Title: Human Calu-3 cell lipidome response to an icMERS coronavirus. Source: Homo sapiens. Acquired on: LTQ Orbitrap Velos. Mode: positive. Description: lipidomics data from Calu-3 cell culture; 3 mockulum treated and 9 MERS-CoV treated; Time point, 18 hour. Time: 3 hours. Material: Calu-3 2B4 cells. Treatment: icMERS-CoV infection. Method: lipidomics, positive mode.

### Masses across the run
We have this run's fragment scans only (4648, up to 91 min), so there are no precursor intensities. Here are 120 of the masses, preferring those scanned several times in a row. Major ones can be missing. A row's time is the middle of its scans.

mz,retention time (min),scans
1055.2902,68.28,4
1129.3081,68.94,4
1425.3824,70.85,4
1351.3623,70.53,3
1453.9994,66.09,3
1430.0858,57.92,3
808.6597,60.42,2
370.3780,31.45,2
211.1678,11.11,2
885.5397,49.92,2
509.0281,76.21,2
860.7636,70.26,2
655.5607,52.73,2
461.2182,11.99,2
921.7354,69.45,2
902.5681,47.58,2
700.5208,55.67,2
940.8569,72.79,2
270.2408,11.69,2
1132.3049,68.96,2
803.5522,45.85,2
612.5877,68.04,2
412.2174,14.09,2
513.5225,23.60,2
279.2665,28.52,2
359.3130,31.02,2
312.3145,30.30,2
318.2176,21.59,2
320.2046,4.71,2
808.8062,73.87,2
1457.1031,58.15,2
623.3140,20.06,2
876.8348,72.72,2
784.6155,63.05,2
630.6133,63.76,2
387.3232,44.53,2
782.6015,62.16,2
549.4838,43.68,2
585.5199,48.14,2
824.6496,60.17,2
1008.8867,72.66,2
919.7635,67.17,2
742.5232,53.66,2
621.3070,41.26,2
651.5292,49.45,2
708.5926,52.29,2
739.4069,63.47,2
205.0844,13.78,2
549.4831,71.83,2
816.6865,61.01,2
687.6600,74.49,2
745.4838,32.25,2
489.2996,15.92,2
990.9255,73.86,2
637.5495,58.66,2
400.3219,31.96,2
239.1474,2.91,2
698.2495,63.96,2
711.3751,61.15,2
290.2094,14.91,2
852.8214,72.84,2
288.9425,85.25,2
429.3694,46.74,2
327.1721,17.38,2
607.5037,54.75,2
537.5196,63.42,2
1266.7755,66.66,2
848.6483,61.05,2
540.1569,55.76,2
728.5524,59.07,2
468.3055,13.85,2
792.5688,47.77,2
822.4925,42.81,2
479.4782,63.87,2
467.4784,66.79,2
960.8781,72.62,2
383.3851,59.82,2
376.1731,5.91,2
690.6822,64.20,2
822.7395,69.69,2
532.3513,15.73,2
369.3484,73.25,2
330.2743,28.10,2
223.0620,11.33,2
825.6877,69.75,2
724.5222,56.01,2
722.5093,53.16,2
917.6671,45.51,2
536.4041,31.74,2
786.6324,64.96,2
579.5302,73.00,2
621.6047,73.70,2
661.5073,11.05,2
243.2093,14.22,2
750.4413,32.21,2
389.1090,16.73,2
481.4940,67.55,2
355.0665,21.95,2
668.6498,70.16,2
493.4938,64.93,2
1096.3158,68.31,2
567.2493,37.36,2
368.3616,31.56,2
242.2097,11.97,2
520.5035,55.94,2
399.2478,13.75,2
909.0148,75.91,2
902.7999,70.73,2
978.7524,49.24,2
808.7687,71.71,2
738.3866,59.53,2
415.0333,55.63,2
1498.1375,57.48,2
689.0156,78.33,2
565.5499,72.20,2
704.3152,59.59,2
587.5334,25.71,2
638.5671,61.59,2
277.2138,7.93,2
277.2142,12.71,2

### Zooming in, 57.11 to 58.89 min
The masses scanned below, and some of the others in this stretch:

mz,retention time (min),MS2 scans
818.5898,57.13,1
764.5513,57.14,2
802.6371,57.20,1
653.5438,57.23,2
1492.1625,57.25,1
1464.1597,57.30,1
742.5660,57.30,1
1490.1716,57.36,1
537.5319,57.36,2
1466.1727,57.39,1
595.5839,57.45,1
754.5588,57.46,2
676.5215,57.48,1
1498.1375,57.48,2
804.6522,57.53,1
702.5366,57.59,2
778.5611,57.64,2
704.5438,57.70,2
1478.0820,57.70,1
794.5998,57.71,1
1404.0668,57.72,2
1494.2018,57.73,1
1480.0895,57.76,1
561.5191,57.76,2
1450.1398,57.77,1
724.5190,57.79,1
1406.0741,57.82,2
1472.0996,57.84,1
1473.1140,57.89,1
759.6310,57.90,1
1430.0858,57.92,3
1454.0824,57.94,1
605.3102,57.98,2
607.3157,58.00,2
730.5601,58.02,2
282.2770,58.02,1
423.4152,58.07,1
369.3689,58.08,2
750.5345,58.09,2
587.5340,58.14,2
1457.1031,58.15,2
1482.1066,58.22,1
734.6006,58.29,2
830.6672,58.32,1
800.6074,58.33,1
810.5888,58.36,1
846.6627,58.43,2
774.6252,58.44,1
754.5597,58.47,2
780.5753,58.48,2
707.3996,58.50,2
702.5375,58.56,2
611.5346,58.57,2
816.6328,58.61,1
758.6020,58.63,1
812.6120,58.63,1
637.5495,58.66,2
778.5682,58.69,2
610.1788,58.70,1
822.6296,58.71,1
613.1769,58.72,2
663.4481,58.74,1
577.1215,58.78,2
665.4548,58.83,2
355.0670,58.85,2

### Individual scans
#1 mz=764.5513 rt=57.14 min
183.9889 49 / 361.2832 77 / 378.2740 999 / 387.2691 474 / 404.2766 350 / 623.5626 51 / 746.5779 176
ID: The ion is C44H79NO7P+. Class: Glycerophospholipids. A better scan would help confirm this.
Fragment ions: 404.2766: C24H38NO4+; 378.2740: C19H41NO4P+

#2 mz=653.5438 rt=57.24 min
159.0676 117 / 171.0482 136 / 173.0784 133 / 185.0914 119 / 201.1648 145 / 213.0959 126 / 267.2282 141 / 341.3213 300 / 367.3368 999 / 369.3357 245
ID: The ion is C43H73O4+. A better scan would help confirm this.

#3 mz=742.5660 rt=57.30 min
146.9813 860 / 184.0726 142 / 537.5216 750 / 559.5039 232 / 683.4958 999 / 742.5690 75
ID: Best ion formula, uncertain: C40H82NNaO7P+. Class: Glycerophospholipids.
Fragment ions: 742.5690: C40H82NNaO7P+ precursor; 683.4958: C37H73NaO7P+ loss of C3H9N; 559.5039: C35H68NaO3+ loss of C5H14NO4P; 537.5216: C35H69O3+; 146.9813: C2H5NaO4P+

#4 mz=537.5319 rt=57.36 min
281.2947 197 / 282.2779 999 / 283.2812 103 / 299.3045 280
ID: [M+H]+ of C34H68N2O2; a weak lead is N-[2-(hexadecanoylamino)ethyl]hexadecanamide, CCCCCCCCCCCCCCCC(=O)NCCNC(=O)CCCCCCCCCCCCCCC or something close to it. Class: Fatty Acyls.
Fragment ions: 299.3045: C18H39N2O+; 282.2779: C18H36NO+; 281.2947: C18H37N2+

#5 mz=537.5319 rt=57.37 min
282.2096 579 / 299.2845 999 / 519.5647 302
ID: The ion is C34H69N2O2+. A better scan would help confirm this.

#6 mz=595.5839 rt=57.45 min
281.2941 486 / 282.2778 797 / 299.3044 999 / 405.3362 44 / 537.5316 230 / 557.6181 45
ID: Candidate ion formulas, none certain: C36H75N4O2+ 0.45.

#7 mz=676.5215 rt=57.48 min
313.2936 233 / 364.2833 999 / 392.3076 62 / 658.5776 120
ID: [M+H]+ of PE O-32:1, C37H74NO7P. A better scan would help confirm this.
Fragment ions: 364.2833: C22H38NO3+

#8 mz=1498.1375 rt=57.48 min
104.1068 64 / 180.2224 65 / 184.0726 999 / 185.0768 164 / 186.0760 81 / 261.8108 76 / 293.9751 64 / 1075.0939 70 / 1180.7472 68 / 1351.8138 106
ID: Best ion formula, uncertain: C82H164NO17P2+. The selected precursor is its M+1 isotope peak.

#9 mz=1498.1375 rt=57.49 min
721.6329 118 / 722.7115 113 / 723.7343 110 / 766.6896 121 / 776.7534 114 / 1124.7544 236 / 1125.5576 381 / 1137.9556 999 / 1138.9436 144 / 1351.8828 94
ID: Best ion formula, uncertain: C82H164NO17P2+. The selected precursor is its M+1 isotope peak.

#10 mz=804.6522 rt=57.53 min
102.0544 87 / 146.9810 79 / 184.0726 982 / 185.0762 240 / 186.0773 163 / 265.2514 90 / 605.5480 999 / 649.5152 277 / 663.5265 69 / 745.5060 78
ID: Small ions: 102.0544 C4H8NO2+.

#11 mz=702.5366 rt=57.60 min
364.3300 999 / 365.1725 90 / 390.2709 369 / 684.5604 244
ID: The ion is C39H77NO7P+. A better scan would help confirm this.

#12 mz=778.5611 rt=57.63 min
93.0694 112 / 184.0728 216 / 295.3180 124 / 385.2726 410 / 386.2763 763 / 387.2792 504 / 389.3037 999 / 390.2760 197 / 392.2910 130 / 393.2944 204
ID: Small ions: 93.0694 C7H9+.

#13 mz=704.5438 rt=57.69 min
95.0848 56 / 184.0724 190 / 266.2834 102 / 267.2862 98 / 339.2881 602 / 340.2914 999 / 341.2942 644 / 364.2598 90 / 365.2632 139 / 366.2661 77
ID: Best ion formula, uncertain: C39H77NO7P+. The selected precursor is its M+2 isotope peak.

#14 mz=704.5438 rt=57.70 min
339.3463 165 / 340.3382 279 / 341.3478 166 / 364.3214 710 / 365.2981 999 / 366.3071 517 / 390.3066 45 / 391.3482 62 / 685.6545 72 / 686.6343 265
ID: Best ion formula, uncertain: C39H77NO7P+. The selected precursor is its M+2 isotope peak.

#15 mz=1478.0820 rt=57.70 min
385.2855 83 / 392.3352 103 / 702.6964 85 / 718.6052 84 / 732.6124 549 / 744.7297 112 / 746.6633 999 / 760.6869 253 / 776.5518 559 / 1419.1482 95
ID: Best ion formula, uncertain: C82H156N2NaO14P2+. This ion alone may not settle the call. Some main peaks are unassigned, so the spectrum may be mixed.

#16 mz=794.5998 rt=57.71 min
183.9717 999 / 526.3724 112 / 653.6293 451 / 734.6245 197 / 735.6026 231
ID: Best ion formula, uncertain: C46H85NO7P+. A better scan would help confirm this. Some main peaks are unassigned, so the spectrum may be mixed.

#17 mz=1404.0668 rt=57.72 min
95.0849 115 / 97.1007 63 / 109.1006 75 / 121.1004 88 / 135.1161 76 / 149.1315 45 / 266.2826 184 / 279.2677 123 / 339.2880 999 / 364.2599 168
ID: Probably PE O-34:2, C39H76NO7P, as [2M+H]+. This ion alone may not settle the call.
Fragment ions: 364.2599: C18H39NO4P+; 339.2880: C21H39O3+; 279.2677: C19H35O+; 266.2826: C18H36N+; 149.1315: C11H17+; 135.1161: C10H15+; 121.1004: C9H13+; 109.1006: C8H13+; 97.1007: C7H13+; 95.0849: C7H11+

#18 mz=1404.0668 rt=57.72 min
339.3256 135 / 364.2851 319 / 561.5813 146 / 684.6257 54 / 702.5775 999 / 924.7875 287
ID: Best ion formula, uncertain: C78H153N2O14P2+. This ion alone may not settle the call. Some main peaks are unassigned, so the spectrum may be mixed.

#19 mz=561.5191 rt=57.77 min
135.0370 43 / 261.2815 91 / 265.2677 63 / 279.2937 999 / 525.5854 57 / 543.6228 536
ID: Best ion formula, uncertain: C37H69O3+. A better scan would help confirm this. Some main peaks are unassigned, so the spectrum may be mixed.

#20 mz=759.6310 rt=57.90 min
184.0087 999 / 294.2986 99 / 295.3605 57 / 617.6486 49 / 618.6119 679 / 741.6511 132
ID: Best ion formula, uncertain: C43H88N2O6P+. A better scan would help confirm this.

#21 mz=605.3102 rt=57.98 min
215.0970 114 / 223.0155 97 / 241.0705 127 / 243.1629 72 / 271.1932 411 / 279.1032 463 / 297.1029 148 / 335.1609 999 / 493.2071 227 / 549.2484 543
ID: The ion is C33H51O6P2+. A better scan would help confirm this.

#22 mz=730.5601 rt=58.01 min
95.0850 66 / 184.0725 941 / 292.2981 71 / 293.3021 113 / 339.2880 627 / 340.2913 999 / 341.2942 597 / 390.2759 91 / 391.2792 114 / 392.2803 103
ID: Best ion formula, uncertain: C41H79NO7P+. The selected precursor is its M+2 isotope peak.

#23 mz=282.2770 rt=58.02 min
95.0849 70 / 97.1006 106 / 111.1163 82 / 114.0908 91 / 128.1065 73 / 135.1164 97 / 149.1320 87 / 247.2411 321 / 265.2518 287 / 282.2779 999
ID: Tentatively the lipid FA 18:1 amide (C18H35NO, [M+H]+).
Fragment ions: 282.2779: C18H36NO+ precursor; 265.2518: C18H33O+ loss of NH3; 247.2411: C18H31+ loss of H2O + NH3; 149.1320: C11H17+; 135.1164: C10H15+; 128.1065: C7H14NO+ loss of C11H22; 114.0908: C6H12NO+ loss of C12H24; 111.1163: C8H15+ loss of C10H21NO; 97.1006: C7H13+ loss of C11H23NO; 95.0849: C7H11+ loss of C11H25NO

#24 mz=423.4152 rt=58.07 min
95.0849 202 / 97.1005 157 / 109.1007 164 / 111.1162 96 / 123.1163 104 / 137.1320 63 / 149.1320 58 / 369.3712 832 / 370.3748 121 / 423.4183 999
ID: Small ions: 149.1320 C11H17+, 137.1320 C10H17+, 123.1163 C9H15+, 111.1162 C8H15+, 109.1007 C8H13+, 97.1005 C7H13+, 95.0849 C7H11+. Candidate ion formulas, none certain: C28H55O2+ 0.49.

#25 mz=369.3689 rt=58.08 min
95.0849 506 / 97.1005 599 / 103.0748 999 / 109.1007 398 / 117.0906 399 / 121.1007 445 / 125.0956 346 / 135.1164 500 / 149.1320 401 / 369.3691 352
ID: Best ion formula, uncertain: C24H49O2+. Class: Fatty Acyls.
Fragment ions: 369.3691: C24H49O2+ precursor; 149.1320: C11H17+; 135.1164: C10H15+; 125.0956: C8H13O+; 121.1007: C9H13+; 117.0906: C6H13O2+; 109.1007: C8H13+; 103.0748: C5H11O2+; 97.1005: C7H13+; 95.0849: C7H11+

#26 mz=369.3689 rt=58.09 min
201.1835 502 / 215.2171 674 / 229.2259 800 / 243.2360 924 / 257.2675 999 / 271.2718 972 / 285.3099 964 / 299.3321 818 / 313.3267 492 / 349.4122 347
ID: Best ion formula, uncertain: C24H49O2+. A better scan would help confirm this. Some main peaks are unassigned, so the spectrum may be mixed.

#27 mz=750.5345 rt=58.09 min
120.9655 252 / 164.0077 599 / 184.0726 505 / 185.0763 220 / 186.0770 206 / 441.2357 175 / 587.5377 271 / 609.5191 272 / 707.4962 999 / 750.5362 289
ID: The ion is C41H78NNaO7P+. Class: Glycerophospholipids. A better scan would help confirm this.
Fragment ions: 750.5362: C41H78NNaO7P+ precursor; 707.4962: C39H73NaO7P+ loss of C2H5N; 609.5191: C39H70NaO3+ loss of C2H8NO4P; 587.5377: C39H71O3+ loss of C2H7NNaO4P; 441.2357: C21H39NaO6P+; 164.0077: C2H8NNaO4P+

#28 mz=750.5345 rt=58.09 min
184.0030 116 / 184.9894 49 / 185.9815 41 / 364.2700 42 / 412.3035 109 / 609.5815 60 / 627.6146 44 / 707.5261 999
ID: The ion is C41H78NNaO7P+. A better scan would help confirm this.

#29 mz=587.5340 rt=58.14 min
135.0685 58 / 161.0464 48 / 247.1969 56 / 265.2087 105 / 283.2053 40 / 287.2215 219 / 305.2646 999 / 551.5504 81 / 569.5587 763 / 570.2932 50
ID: Best ion formula, uncertain: C39H71O3+. A better scan would help confirm this. Some main peaks are unassigned, so the spectrum may be mixed.

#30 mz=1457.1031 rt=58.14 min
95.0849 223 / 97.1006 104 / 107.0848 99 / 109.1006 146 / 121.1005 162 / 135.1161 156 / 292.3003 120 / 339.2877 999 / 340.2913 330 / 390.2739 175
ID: Small ions: 135.1161 C10H15+, 121.1005 C9H13+, 109.1006 C8H13+, 107.0848 C8H11+, 97.1006 C7H13+, 95.0849 C7H11+.

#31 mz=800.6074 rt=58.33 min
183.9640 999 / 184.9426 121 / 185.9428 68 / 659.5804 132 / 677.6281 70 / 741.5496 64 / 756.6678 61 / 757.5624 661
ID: Best ion formula, uncertain: C45H87NO8P+.
Fragment ions: 185.9428: CHNO8P+; 183.9640: C2H3NO7P+

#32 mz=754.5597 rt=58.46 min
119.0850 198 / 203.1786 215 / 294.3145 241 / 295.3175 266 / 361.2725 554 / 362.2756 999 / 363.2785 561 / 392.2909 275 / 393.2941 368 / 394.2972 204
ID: Small ions: 119.0850 C9H11+.

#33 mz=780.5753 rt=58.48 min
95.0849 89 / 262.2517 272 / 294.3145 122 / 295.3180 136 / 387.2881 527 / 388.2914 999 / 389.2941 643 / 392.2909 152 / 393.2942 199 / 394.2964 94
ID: Best ion formula, uncertain: C45H81NO7P+. The selected precursor is its M+2 isotope peak.

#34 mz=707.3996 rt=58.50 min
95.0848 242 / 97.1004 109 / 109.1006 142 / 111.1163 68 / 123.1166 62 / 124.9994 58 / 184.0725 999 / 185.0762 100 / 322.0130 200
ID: Small ions: 123.1166 C9H15+, 111.1163 C8H15+, 109.1006 C8H13+, 97.1004 C7H13+, 95.0848 C7H11+.

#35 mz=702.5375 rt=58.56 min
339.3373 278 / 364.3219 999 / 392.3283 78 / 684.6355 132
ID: The ion is C39H77NO7P+. A better scan would help confirm this.

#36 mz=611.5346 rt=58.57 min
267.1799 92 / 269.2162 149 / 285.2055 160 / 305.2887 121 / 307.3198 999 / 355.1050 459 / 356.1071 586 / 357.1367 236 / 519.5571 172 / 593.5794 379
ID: Reads as siloxane background ion. A better scan would help confirm this.

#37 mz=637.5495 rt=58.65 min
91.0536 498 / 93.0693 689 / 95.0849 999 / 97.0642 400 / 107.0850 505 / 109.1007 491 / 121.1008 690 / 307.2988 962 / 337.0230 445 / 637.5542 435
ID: Best ion formula, uncertain: C43H73O3+.
Fragment ions: 637.5542: C43H73O3+ precursor; 307.2988: C21H39O+; 121.1008: C9H13+; 109.1007: C8H13+; 107.0850: C8H11+; 97.0642: C6H9O+; 95.0849: C7H11+; 93.0693: C7H9+; 91.0536: C7H7+

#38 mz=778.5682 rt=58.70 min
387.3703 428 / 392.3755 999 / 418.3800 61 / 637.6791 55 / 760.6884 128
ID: The ion is C45H81NO7P+. A better scan would help confirm this. Some main peaks are unassigned, so the spectrum may be mixed.

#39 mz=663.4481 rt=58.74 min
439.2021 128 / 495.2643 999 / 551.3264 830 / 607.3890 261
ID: [M+H]+ of C42H63O4P; probably Tris(2,4-di-tert-butylphenyl)phosphate, CC(C)(C)c1ccc(OP(=O)(Oc2ccc(C(C)(C)C)cc2C(C)(C)C)Oc2ccc(C(C)(C)C)cc2C(C)(C)C)c(C(C)(C)C)c1 or a near isomer. Class: Organic phosphoric acids and derivatives.
Fragment ions: 607.3890: C38H56O4P+ loss of C4H8; 551.3264: C34H48O4P+ loss of C8H16; 495.2643: C30H40O4P+ loss of C12H24; 439.2021: C26H32O4P+
Structure candidates for C42H63O4P [M+H]+, most likely first: Tris(2,4-di-tert-butylphenyl)phosphate, CC(C)(C)c1ccc(OP(=O)(Oc2ccc(C(C)(C)C)cc2C(C)(C)C)Oc2ccc(C(C)(C)C)cc2C(C)(C)C)c(C(C)(C)C)c1 0.40; tris(3,5-ditert-butylphenyl) phosphate, CC(C)(C)c1cc(OP(=O)(Oc2cc(C(C)(C)C)cc(C(C)(C)C)c2)Oc2cc(C(C)(C)C)cc(C(C)(C)C)c2)cc(C(C)(C)C)c1 0.04; none of these 0.56

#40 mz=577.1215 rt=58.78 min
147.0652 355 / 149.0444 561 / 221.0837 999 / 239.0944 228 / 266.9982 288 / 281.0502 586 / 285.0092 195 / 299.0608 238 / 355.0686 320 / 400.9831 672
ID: No annotation.

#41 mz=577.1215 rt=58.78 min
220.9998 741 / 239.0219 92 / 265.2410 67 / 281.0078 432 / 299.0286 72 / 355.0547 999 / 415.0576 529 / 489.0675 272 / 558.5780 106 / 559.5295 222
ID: Reads as siloxane background ion. A better scan would help confirm this.

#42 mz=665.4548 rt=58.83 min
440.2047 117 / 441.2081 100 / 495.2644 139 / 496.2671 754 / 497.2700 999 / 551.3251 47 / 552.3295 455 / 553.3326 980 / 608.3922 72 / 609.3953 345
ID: Best ion formula, uncertain: C42H64O4P+. The selected precursor is its M+2 isotope peak.

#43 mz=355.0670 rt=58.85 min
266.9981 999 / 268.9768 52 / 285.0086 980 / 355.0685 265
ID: Reads as siloxane background ion.

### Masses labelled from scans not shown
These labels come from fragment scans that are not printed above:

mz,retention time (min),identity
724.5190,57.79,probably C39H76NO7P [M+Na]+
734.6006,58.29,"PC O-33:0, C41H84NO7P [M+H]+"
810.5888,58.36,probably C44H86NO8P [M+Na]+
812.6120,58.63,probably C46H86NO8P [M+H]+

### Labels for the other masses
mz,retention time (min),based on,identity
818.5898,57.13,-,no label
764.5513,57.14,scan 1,probably C44H79NO7P+
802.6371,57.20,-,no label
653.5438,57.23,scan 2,probably C43H73O4+
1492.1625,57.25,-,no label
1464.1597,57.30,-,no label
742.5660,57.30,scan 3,tentatively C40H82NNaO7P+
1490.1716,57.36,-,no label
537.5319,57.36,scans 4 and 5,"tentatively N-[2-(hexadecanoylamino)ethyl]hexadecanamide or an isomer, C34H68N2O2 [M+H]+, usually a lab contaminant"
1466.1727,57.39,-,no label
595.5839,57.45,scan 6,no label
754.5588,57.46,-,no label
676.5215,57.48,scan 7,"likely PE O-32:1, C37H74NO7P [M+H]+"
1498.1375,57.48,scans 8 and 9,perhaps an isotope peak of C82H164NO17P2+
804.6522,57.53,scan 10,no label
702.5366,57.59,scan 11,probably C39H77NO7P+
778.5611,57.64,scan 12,no label
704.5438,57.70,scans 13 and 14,perhaps an isotope peak of C39H77NO7P+
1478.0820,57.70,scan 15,tentatively C82H156N2NaO14P2+ (the spectrum may be mixed)
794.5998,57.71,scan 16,tentatively C46H85NO7P+ (the spectrum may be mixed)
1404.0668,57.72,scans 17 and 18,"likely PE O-34:2, C39H76NO7P [2M+H]+"
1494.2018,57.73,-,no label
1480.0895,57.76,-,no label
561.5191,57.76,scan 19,tentatively C37H69O3+ (the spectrum may be mixed)
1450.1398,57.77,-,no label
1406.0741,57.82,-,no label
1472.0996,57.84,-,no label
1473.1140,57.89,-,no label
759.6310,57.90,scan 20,tentatively C43H88N2O6P+
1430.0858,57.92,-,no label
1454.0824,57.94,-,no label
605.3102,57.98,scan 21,probably C33H51O6P2+
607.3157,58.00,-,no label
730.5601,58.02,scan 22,perhaps an isotope peak of C41H79NO7P+
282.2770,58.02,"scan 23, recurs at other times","tentatively FA 18:1 amide, C18H35NO [M+H]+, usually a lab contaminant (perhaps background, or a peak's tail)"
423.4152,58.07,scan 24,no label
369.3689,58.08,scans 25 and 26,tentatively C24H49O2+
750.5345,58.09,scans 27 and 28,probably C41H78NNaO7P+
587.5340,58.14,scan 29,tentatively C39H71O3+ (the spectrum may be mixed)
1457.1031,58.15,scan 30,no label
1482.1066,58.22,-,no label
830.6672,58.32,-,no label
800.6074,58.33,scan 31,tentatively C45H87NO8P+
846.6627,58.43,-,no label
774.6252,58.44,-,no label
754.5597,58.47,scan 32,no label
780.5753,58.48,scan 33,perhaps an isotope peak of C45H81NO7P+
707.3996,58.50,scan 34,no label
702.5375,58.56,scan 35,probably C39H77NO7P+
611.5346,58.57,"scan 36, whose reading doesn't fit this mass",no label
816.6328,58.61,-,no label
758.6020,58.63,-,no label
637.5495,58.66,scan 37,tentatively C43H73O3+
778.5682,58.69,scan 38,probably C45H81NO7P+ (the spectrum may be mixed)
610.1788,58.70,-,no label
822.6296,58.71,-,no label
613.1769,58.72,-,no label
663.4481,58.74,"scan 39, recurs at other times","likely Tris(2,4-di-tert-butylphenyl)phosphate or an isomer, C42H63O4P [M+H]+, usually a lab contaminant (perhaps background, or a peak's tail)"
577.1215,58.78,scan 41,probably a siloxane background ion
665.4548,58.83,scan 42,perhaps an isotope peak of C42H64O4P+
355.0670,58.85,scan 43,probably a siloxane background ion